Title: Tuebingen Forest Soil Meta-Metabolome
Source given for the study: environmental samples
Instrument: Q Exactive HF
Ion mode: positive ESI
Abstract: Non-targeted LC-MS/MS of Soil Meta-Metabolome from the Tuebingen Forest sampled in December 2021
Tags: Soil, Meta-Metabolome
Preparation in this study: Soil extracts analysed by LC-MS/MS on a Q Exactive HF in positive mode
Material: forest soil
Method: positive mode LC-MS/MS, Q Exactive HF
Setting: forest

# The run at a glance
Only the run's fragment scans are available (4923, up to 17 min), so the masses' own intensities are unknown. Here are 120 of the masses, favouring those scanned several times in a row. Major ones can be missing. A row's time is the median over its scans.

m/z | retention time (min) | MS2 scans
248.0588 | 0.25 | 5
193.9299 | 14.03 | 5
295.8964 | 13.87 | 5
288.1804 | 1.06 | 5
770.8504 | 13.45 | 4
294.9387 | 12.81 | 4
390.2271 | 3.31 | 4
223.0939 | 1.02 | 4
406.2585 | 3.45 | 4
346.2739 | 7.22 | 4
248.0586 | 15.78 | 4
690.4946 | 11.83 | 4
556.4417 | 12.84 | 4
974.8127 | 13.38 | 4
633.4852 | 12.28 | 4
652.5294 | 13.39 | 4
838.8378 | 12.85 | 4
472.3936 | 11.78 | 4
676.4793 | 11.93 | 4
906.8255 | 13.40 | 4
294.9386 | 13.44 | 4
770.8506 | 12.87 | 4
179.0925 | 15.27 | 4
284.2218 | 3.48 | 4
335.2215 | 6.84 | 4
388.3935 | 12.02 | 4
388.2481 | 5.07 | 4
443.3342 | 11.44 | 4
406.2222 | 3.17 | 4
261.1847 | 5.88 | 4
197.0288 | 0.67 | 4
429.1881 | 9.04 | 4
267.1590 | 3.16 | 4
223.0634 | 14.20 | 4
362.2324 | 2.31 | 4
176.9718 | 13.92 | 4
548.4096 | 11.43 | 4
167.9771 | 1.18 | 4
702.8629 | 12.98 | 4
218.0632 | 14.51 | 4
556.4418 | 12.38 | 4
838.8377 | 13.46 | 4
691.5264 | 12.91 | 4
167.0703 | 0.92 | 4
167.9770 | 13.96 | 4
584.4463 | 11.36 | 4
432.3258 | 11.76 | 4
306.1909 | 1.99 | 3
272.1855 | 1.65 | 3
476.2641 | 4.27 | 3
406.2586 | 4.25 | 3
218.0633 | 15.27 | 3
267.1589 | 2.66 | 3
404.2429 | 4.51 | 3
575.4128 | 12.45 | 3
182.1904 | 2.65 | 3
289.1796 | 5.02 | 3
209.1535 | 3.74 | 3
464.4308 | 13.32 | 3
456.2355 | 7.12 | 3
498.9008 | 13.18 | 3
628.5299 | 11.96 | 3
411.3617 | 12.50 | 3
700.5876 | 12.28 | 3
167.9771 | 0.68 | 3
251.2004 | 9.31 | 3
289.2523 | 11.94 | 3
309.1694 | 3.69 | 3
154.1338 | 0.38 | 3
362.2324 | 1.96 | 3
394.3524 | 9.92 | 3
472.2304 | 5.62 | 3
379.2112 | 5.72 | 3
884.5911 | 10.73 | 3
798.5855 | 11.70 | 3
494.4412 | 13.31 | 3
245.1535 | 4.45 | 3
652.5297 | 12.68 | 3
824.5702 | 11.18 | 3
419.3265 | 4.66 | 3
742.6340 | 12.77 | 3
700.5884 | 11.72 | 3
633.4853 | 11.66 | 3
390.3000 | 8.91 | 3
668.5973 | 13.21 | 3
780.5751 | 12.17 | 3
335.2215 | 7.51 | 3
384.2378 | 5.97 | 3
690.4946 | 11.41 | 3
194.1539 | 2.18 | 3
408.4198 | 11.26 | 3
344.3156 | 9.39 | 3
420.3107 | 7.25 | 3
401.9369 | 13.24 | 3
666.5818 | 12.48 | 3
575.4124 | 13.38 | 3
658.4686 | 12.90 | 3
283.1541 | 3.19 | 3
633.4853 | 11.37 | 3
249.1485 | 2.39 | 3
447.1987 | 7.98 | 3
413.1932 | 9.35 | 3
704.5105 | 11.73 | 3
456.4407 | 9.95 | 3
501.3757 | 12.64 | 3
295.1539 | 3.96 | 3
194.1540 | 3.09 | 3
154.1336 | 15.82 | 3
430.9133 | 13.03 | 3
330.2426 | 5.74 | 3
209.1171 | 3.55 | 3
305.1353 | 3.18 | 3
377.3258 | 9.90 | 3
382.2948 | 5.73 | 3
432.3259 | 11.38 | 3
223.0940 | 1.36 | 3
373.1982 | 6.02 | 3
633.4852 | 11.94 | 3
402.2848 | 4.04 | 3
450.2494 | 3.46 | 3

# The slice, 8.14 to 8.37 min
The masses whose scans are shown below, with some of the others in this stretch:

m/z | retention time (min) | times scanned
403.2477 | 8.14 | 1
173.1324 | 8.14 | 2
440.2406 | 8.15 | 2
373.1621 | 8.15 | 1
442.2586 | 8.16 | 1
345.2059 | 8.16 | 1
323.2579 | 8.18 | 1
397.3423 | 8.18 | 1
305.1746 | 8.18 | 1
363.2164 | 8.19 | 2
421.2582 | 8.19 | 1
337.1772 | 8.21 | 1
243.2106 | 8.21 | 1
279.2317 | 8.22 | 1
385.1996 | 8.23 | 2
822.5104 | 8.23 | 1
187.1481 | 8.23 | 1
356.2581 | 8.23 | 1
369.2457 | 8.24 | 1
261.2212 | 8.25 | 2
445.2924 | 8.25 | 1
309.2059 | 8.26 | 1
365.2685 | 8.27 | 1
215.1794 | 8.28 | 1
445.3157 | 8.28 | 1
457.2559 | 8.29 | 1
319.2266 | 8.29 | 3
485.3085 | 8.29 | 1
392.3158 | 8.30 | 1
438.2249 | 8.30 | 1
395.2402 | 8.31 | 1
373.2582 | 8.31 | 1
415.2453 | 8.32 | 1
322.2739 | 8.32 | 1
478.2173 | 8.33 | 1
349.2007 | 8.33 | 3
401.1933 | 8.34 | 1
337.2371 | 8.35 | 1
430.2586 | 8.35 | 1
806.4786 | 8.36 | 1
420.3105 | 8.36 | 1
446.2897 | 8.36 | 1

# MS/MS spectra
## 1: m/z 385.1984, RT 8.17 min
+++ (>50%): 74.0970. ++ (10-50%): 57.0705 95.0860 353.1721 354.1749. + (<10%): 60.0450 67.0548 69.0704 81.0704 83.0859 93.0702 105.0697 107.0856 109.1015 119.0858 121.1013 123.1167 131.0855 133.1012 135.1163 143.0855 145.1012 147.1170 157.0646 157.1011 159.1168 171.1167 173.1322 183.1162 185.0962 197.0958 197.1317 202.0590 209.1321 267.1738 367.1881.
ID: Ion C21H30NaO5+, likely [M+Na]+ of C21H30O5; structure open. Much of the strong signal is not assigned to this ion.

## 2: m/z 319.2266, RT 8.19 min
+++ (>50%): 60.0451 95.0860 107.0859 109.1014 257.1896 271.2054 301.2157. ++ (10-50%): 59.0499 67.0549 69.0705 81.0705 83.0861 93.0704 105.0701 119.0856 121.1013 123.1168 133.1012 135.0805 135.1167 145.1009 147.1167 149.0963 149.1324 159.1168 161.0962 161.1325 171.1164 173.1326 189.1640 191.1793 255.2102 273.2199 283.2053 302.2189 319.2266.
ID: Ion C20H31O3+, likely [M+H]+ of C20H30O3; structure open. Estimated probability 0.84.
Fragment ions: 59.0499: C3H7O+; 67.0549: C5H7+; 69.0705: C5H9+; 81.0705: C6H9+; 83.0861: C6H11+; 93.0704: C7H9+; 95.0860: C7H11+; 105.0701: C8H9+; 107.0859: C8H11+; 109.1014: C8H13+; 119.0856: C9H11+; 135.0805: C9H11O+; 149.0963: C10H13O+; 149.1324: C11H17+; 161.0962: C11H13O+; 161.1325: C12H17+; 189.1640: C14H21+; 191.1793: C14H23+; 255.2102: C19H27+; 257.1896: C18H25O+; 271.2054: C19H27O+; 283.2053: C20H27O+; 301.2157: C20H29O2+; 319.2266: C20H31O3+ (precursor)
Possible structures for C20H30O3 [M+H]+ (probability): CC1(C)CCCC2(C)C1CCC1(C)OC(C(C=O)=CC=O)CC12 19%; CC1(C)CCCC2(C)C1CCC13COC(CC(C=O)=CCC12)O3 9%; CC1(C)CCCC23COC(C)(CCC12)C3CC=C(C=O)CC=O 6%; other 66%

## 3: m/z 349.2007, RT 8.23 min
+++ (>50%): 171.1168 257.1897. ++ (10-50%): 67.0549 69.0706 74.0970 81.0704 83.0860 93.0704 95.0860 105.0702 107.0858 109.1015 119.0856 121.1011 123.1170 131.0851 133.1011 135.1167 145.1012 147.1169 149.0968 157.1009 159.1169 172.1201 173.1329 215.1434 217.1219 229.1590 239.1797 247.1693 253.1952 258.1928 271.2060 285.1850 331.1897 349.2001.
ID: Ion C20H29O5+, likely [M+H]+ of C20H28O5; structure open. Estimated probability 0.80.
Fragment ions: 67.0549: C5H7+; 69.0706: C5H9+; 81.0704: C6H9+; 83.0860: C6H11+; 93.0704: C7H9+; 95.0860: C7H11+; 105.0702: C8H9+; 107.0858: C8H11+; 109.1015: C8H13+; 119.0856: C9H11+; 149.0968: C10H13O+; 215.1434: C15H19O+; 217.1219: C14H17O2+; 229.1590: C16H21O+; 239.1797: C18H23+; 247.1693: C16H23O2+; 253.1952: C19H25+; 257.1897: C18H25O+; 271.2060: C19H27O+; 285.1850: C19H25O2+; 349.2001: C20H29O5+ (precursor)

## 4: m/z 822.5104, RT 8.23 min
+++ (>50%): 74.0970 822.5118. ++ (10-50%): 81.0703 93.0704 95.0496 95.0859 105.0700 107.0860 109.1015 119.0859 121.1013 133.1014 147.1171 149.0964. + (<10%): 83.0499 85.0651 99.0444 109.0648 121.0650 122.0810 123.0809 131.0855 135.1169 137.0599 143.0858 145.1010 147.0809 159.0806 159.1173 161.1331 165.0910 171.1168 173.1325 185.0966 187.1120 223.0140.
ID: Best ion formula, uncertain: C42H69N7NaO8+. Another ion of the same compound would help confirm this. Estimated probability 0.75.
Fragment ions: 74.0970: C4H12N+; 81.0703: C6H9+; 83.0499: C5H7O+; 85.0651: C5H9O+; 93.0704: C7H9+; 95.0496: C6H7O+; 95.0859: C7H11+; 99.0444: C5H7O2+; 105.0700: C8H9+; 107.0860: C8H11+; 109.0648: C7H9O+; 109.1015: C8H13+; 119.0859: C9H11+; 121.0650: C8H9O+; 122.0810: C4H12NO3+; 123.0809: C8H11O+; 137.0599: C8H9O2+; 143.0858: C11H11+; 149.0964: C10H13O+; 159.0806: C11H11O+; 161.1331: C12H17+; 165.0910: C10H13O2+; 185.0966: C13H13O+; 187.1120: C13H15O+; 822.5118: C42H69N7NaO8+ (precursor)

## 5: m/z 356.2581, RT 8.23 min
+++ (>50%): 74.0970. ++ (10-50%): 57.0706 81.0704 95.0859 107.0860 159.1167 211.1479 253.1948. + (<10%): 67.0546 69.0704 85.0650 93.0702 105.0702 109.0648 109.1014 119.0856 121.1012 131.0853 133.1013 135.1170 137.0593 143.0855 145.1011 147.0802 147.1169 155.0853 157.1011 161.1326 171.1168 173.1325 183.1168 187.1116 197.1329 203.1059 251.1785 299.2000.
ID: The ion is C23H34NO2+. Estimated probability 0.97.
Fragment ions: 57.0706: C4H9+; 67.0546: C5H7+; 69.0704: C5H9+; 74.0970: C4H12N+; 81.0704: C6H9+; 85.0650: C5H9O+; 93.0702: C7H9+; 95.0859: C7H11+; 105.0702: C8H9+; 107.0860: C8H11+; 109.0648: C7H9O+; 109.1014: C8H13+; 119.0856: C9H11+; 137.0593: C8H9O2+; 143.0855: C11H11+; 155.0853: C12H11+; 161.1326: C12H17+; 183.1168: C14H15+; 187.1116: C13H15O+; 197.1329: C15H17+; 211.1479: C16H19+; 253.1948: C19H25+

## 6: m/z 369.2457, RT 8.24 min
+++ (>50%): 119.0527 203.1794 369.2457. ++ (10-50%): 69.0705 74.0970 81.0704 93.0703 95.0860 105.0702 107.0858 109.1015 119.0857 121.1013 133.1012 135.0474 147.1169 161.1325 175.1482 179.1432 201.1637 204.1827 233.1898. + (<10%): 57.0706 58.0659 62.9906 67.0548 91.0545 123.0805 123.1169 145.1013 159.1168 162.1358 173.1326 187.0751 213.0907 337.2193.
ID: Best ion formula, uncertain: C21H37O3S+. Estimated probability 0.77.
Fragment ions: 57.0706: C4H9+; 62.9906: CH3OS+; 67.0548: C5H7+; 69.0705: C5H9+; 81.0704: C6H9+; 91.0545: C7H7+; 93.0703: C7H9+; 95.0860: C7H11+; 105.0702: C8H9+; 107.0858: C8H11+; 109.1015: C8H13+; 119.0527: C5H11OS+; 119.0857: C9H11+; 123.0805: C8H11O+; 135.0474: C5H11O2S+; 161.1325: C12H17+; 175.1482: C13H19+; 179.1432: C12H19O+; 201.1637: C15H21+; 203.1794: C15H23+; 233.1898: C16H25O+; 337.2193: C20H33O2S+; 369.2457: C21H37O3S+ (precursor)

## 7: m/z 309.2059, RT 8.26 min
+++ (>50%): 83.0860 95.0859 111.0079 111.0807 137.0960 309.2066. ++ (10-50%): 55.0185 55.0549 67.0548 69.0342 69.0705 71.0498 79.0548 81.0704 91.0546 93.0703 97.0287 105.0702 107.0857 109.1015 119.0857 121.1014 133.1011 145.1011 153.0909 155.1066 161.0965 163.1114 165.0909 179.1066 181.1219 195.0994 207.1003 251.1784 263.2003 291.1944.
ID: The ion is C18H29O4+. Estimated probability 1.00.
Fragment ions: 55.0185: C3H3O+; 55.0549: C4H7+; 67.0548: C5H7+; 69.0342: C4H5O+; 69.0705: C5H9+; 71.0498: C4H7O+; 79.0548: C6H7+; 81.0704: C6H9+; 83.0860: C6H11+; 91.0546: C7H7+; 93.0703: C7H9+; 95.0859: C7H11+; 97.0287: C5H5O2+; 105.0702: C8H9+; 107.0857: C8H11+; 109.1015: C8H13+; 111.0079: C5H3O3+; 111.0807: C7H11O+; 119.0857: C9H11+; 137.0960: C9H13O+; 153.0909: C9H13O2+; 155.1066: C9H15O2+; 161.0965: C11H13O+; 163.1114: C11H15O+; 165.0909: C10H13O2+; 179.1066: C11H15O2+; 181.1219: C11H17O2+; 263.2003: C17H27O2+; 309.2066: C18H29O4+ (precursor)

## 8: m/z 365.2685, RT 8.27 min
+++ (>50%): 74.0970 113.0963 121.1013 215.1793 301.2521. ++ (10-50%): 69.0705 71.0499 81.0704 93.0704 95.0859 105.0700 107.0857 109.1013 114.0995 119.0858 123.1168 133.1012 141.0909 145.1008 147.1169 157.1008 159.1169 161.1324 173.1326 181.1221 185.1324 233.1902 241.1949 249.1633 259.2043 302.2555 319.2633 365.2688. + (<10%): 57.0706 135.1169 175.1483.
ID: Ion C22H37O4+, likely [M+H]+ of C22H36O4; structure open. Estimated probability 0.88.
Fragment ions: 57.0706: C4H9+; 69.0705: C5H9+; 71.0499: C4H7O+; 81.0704: C6H9+; 93.0704: C7H9+; 95.0859: C7H11+; 105.0700: C8H9+; 107.0857: C8H11+; 109.1013: C8H13+; 113.0963: C7H13O+; 119.0858: C9H11+; 141.0909: C8H13O2+; 161.1324: C12H17+; 175.1483: C13H19+; 181.1221: C11H17O2+; 185.1324: C14H17+; 215.1793: C16H23+; 233.1902: C16H25O+; 249.1633: C19H21+; 301.2521: C21H33O+; 319.2633: C21H35O2+; 365.2688: C22H37O4+ (precursor)

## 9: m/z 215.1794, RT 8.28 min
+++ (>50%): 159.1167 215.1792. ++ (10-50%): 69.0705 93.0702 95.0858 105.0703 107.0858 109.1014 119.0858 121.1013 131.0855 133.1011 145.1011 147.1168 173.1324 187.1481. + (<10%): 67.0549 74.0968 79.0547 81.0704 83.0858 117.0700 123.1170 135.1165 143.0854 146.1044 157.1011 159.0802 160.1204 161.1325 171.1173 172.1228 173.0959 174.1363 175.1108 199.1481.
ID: The ion is C16H23+. Estimated probability 1.00.
Fragment ions: 67.0549: C5H7+; 69.0705: C5H9+; 79.0547: C6H7+; 81.0704: C6H9+; 83.0858: C6H11+; 93.0702: C7H9+; 95.0858: C7H11+; 105.0703: C8H9+; 107.0858: C8H11+; 109.1014: C8H13+; 117.0700: C9H9+; 119.0858: C9H11+; 143.0854: C11H11+; 161.1325: C12H17+; 187.1481: C14H19+; 199.1481: C15H19+; 215.1792: C16H23+ (precursor)

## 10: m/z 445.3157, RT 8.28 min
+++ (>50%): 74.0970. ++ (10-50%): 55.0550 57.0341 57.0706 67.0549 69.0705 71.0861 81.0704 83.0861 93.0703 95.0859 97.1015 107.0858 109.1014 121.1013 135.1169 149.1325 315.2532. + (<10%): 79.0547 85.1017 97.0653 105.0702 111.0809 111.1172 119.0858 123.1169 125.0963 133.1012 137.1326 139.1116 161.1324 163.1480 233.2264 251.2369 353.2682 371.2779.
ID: Best ion formula, uncertain: C24H45O7+. Estimated probability 0.61.
Fragment ions: 55.0550: C4H7+; 57.0341: C3H5O+; 57.0706: C4H9+; 67.0549: C5H7+; 69.0705: C5H9+; 71.0861: C5H11+; 79.0547: C6H7+; 81.0704: C6H9+; 83.0861: C6H11+; 85.1017: C6H13+; 93.0703: C7H9+; 95.0859: C7H11+; 97.0653: C6H9O+; 97.1015: C7H13+; 105.0702: C8H9+; 107.0858: C8H11+; 109.1014: C8H13+; 111.0809: C7H11O+; 111.1172: C8H15+; 119.0858: C9H11+; 125.0963: C8H13O+; 137.1326: C10H17+; 139.1116: C9H15O+; 149.1325: C11H17+; 161.1324: C12H17+; 163.1480: C12H19+; 233.2264: C17H29+; 251.2369: C17H31O+; 315.2532: C18H35O4+; 353.2682: C21H37O4+

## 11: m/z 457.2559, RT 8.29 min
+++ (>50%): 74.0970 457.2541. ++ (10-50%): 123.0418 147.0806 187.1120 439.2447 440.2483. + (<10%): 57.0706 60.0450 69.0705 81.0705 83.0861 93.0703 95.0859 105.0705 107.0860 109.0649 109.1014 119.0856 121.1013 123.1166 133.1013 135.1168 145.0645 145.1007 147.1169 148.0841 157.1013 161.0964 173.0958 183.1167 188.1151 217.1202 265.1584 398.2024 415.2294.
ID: Best ion formula, uncertain: C25H38NaO6+. This scan alone may not settle the call.

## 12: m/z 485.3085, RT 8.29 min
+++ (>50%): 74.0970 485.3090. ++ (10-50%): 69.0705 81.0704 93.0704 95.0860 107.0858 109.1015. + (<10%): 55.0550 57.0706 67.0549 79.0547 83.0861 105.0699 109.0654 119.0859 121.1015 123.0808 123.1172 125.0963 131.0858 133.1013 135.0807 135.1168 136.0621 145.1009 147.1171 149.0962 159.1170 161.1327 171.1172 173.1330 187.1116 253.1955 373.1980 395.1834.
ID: Best ion formula, uncertain: C26H45O8+. Estimated probability 0.81.
Fragment ions: 55.0550: C4H7+; 57.0706: C4H9+; 67.0549: C5H7+; 69.0705: C5H9+; 79.0547: C6H7+; 81.0704: C6H9+; 83.0861: C6H11+; 93.0704: C7H9+; 95.0860: C7H11+; 105.0699: C8H9+; 107.0858: C8H11+; 109.0654: C7H9O+; 109.1015: C8H13+; 119.0859: C9H11+; 123.0808: C8H11O+; 125.0963: C8H13O+; 135.0807: C9H11O+; 149.0962: C10H13O+; 161.1327: C12H17+; 187.1116: C13H15O+; 253.1955: C19H25+; 485.3090: C26H45O8+ (precursor)

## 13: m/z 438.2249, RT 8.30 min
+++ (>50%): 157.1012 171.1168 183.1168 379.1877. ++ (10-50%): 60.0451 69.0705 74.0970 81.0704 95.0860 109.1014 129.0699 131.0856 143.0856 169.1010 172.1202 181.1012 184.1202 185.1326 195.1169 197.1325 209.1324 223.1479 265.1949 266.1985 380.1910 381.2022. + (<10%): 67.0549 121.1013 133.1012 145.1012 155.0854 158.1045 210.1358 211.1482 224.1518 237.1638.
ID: Best ion formula, uncertain: C24H33NNaO5+. Another ion of the same compound would help confirm this. Estimated probability 0.85.
Fragment ions: 60.0451: C2H6NO+; 67.0549: C5H7+; 69.0705: C5H9+; 74.0970: C4H12N+; 81.0704: C6H9+; 95.0860: C7H11+; 109.1014: C8H13+; 129.0699: C10H9+; 143.0856: C11H11+; 155.0854: C12H11+; 169.1010: C13H13+; 181.1012: C14H13+; 183.1168: C14H15+; 185.1326: C14H17+; 195.1169: C15H15+; 197.1325: C15H17+; 209.1324: C16H17+; 211.1482: C16H19+; 223.1479: C17H19+; 237.1638: C18H21+; 265.1949: C20H25+; 379.1877: C22H28NaO4+

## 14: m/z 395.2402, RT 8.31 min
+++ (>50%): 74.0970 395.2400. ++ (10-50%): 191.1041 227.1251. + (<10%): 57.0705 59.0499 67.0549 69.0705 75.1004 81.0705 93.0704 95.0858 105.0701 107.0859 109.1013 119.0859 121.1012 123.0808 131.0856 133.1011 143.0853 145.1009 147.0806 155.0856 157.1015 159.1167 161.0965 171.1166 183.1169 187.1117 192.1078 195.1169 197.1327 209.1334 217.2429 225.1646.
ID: Best ion formula, uncertain: C20H36NaO6+. Another ion of the same compound would help confirm this.

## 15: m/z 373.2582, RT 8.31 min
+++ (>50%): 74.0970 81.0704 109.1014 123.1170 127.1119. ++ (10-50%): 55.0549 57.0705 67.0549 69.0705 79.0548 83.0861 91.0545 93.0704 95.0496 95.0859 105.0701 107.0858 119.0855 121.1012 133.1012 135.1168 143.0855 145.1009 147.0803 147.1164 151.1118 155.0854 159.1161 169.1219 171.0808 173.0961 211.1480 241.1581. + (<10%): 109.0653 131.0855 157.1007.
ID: Ion C20H37O6+, likely [M+H]+ of C20H36O6; structure open. Estimated probability 0.74.
Fragment ions: 55.0549: C4H7+; 57.0705: C4H9+; 67.0549: C5H7+; 69.0705: C5H9+; 79.0548: C6H7+; 81.0704: C6H9+; 83.0861: C6H11+; 91.0545: C7H7+; 93.0704: C7H9+; 95.0496: C6H7O+; 95.0859: C7H11+; 105.0701: C8H9+; 107.0858: C8H11+; 109.0653: C7H9O+; 109.1014: C8H13+; 119.0855: C9H11+; 127.1119: C8H15O+; 143.0855: C11H11+; 151.1118: C10H15O+; 155.0854: C12H11+; 169.1219: C10H17O2+; 171.0808: C12H11O+; 173.0961: C12H13O+; 241.1581: C17H21O+
Possible structures for C20H36O6 [M+H]+ (probability): verbalactone, CCCCCC1CC(O)CC(=O)OC(CCCCC)CC(O)CC(=O)O1 20%; CCC1OC(=O)CC(O)C(C)C(O)C(C)CC(C)C(=O)C(C)C(O)C1C 4%; other 76%

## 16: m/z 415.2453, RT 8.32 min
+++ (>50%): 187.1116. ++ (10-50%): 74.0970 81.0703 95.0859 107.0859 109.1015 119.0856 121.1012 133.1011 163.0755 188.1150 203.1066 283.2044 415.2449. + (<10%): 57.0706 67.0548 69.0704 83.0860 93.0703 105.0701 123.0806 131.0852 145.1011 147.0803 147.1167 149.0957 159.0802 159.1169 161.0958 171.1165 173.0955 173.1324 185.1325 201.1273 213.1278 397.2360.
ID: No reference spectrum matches. No formula scored well. Neutral losses: C5H8O4 to 283.2044. Fragments with one fitting formula: 123.0806 C8H11O+, 119.0856 C9H11+, 109.1015 C8H13+, 107.0859 C8H11+, 105.0701 C8H9+, 95.0859 C7H11+, 93.0703 C7H9+, 83.0860 C6H11+, 81.0703 C6H9+, 74.0970 C4H12N+, 69.0704 C5H9+.

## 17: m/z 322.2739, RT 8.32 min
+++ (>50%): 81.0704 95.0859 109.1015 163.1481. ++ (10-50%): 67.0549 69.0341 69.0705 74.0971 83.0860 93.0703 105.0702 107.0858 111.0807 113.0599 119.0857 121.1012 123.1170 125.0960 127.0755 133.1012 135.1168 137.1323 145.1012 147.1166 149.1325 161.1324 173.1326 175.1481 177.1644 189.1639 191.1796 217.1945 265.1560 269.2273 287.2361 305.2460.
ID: The ion is C20H36NO2+. Estimated probability 1.00.
Fragment ions: 67.0549: C5H7+; 69.0341: C4H5O+; 69.0705: C5H9+; 81.0704: C6H9+; 83.0860: C6H11+; 93.0703: C7H9+; 95.0859: C7H11+; 105.0702: C8H9+; 107.0858: C8H11+; 109.1015: C8H13+; 111.0807: C7H11O+; 113.0599: C6H9O2+; 119.0857: C9H11+; 125.0960: C8H13O+; 127.0755: C7H11O2+; 137.1323: C10H17+; 149.1325: C11H17+; 161.1324: C12H17+; 163.1481: C12H19+; 175.1481: C13H19+; 177.1644: C13H21+; 189.1639: C14H21+; 191.1796: C14H23+; 217.1945: C16H25+; 269.2273: C20H29+

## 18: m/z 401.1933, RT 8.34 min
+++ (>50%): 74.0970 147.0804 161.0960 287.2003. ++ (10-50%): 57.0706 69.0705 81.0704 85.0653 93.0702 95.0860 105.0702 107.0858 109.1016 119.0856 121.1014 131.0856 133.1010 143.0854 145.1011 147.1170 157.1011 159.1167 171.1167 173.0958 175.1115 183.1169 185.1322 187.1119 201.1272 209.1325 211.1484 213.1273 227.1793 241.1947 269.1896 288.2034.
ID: Best ion formula, uncertain: C21H30NaO6+. Estimated probability 0.72.
Fragment ions: 57.0706: C4H9+; 69.0705: C5H9+; 81.0704: C6H9+; 85.0653: C5H9O+; 93.0702: C7H9+; 95.0860: C7H11+; 105.0702: C8H9+; 107.0858: C8H11+; 109.1016: C8H13+; 119.0856: C9H11+; 143.0854: C11H11+; 161.0960: C11H13O+; 173.0958: C12H13O+; 175.1115: C12H15O+; 183.1169: C14H15+; 185.1322: C14H17+; 187.1119: C13H15O+; 201.1272: C14H17O+; 209.1325: C16H17+; 211.1484: C16H19+; 213.1273: C15H17O+; 227.1793: C17H23+; 241.1947: C18H25+; 269.1896: C19H25O+; 287.2003: C19H27O2+

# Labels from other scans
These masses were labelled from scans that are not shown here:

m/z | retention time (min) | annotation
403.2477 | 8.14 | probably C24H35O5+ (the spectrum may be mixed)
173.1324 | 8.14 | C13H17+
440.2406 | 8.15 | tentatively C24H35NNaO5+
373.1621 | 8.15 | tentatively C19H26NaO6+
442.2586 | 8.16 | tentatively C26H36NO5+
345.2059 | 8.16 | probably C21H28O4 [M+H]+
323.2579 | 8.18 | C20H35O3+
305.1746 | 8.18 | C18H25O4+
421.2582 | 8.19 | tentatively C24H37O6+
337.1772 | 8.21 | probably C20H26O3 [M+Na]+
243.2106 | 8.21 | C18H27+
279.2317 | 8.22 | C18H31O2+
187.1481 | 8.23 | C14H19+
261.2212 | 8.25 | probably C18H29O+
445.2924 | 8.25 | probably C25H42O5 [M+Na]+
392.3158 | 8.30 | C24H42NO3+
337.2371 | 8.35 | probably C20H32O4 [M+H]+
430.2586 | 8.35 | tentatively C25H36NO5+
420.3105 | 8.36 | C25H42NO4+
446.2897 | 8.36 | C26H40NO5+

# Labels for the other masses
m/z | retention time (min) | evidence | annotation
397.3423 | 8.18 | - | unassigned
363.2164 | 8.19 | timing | probably [M+H]+ of the molecule that gives 385.1996 (C21H30O5)
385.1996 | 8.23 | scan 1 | probably C21H30O5 [M+Na]+ (the spectrum may be mixed)
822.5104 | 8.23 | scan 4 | tentatively C42H69N7NaO8+
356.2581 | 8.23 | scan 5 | C23H34NO2+
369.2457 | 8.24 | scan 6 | tentatively C21H37O3S+
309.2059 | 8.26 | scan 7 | C18H29O4+
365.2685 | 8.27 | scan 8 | probably C22H36O4 [M+H]+
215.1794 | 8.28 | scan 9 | C16H23+
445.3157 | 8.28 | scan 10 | tentatively C24H45O7+
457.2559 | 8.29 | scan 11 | tentatively C25H38NaO6+
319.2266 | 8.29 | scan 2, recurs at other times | probably C20H30O3 [M+H]+ (perhaps background, or a peak's tail)
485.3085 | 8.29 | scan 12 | tentatively C26H45O8+
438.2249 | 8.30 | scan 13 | tentatively C24H33NNaO5+
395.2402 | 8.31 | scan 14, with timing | probably [M+Na]+ of the molecule that gives 373.2582 (C20H36O6)
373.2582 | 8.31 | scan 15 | probably C20H36O6 [M+H]+
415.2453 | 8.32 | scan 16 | unassigned
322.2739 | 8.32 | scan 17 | C20H36NO2+
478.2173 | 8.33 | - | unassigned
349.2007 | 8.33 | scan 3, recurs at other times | probably C20H28O5 [M+H]+ (perhaps background, or a peak's tail)
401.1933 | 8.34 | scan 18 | tentatively C21H30NaO6+
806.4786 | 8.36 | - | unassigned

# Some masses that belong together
- At 8.23 min, 2 masses probably come from one molecule, C21H30O5: 385.1996 [M+Na]+ and 363.2164 [M+H]+.
- At 8.31 min, 2 masses probably come from one molecule, C20H36O6: 373.2582 [M+H]+ and 395.2402 [M+Na]+.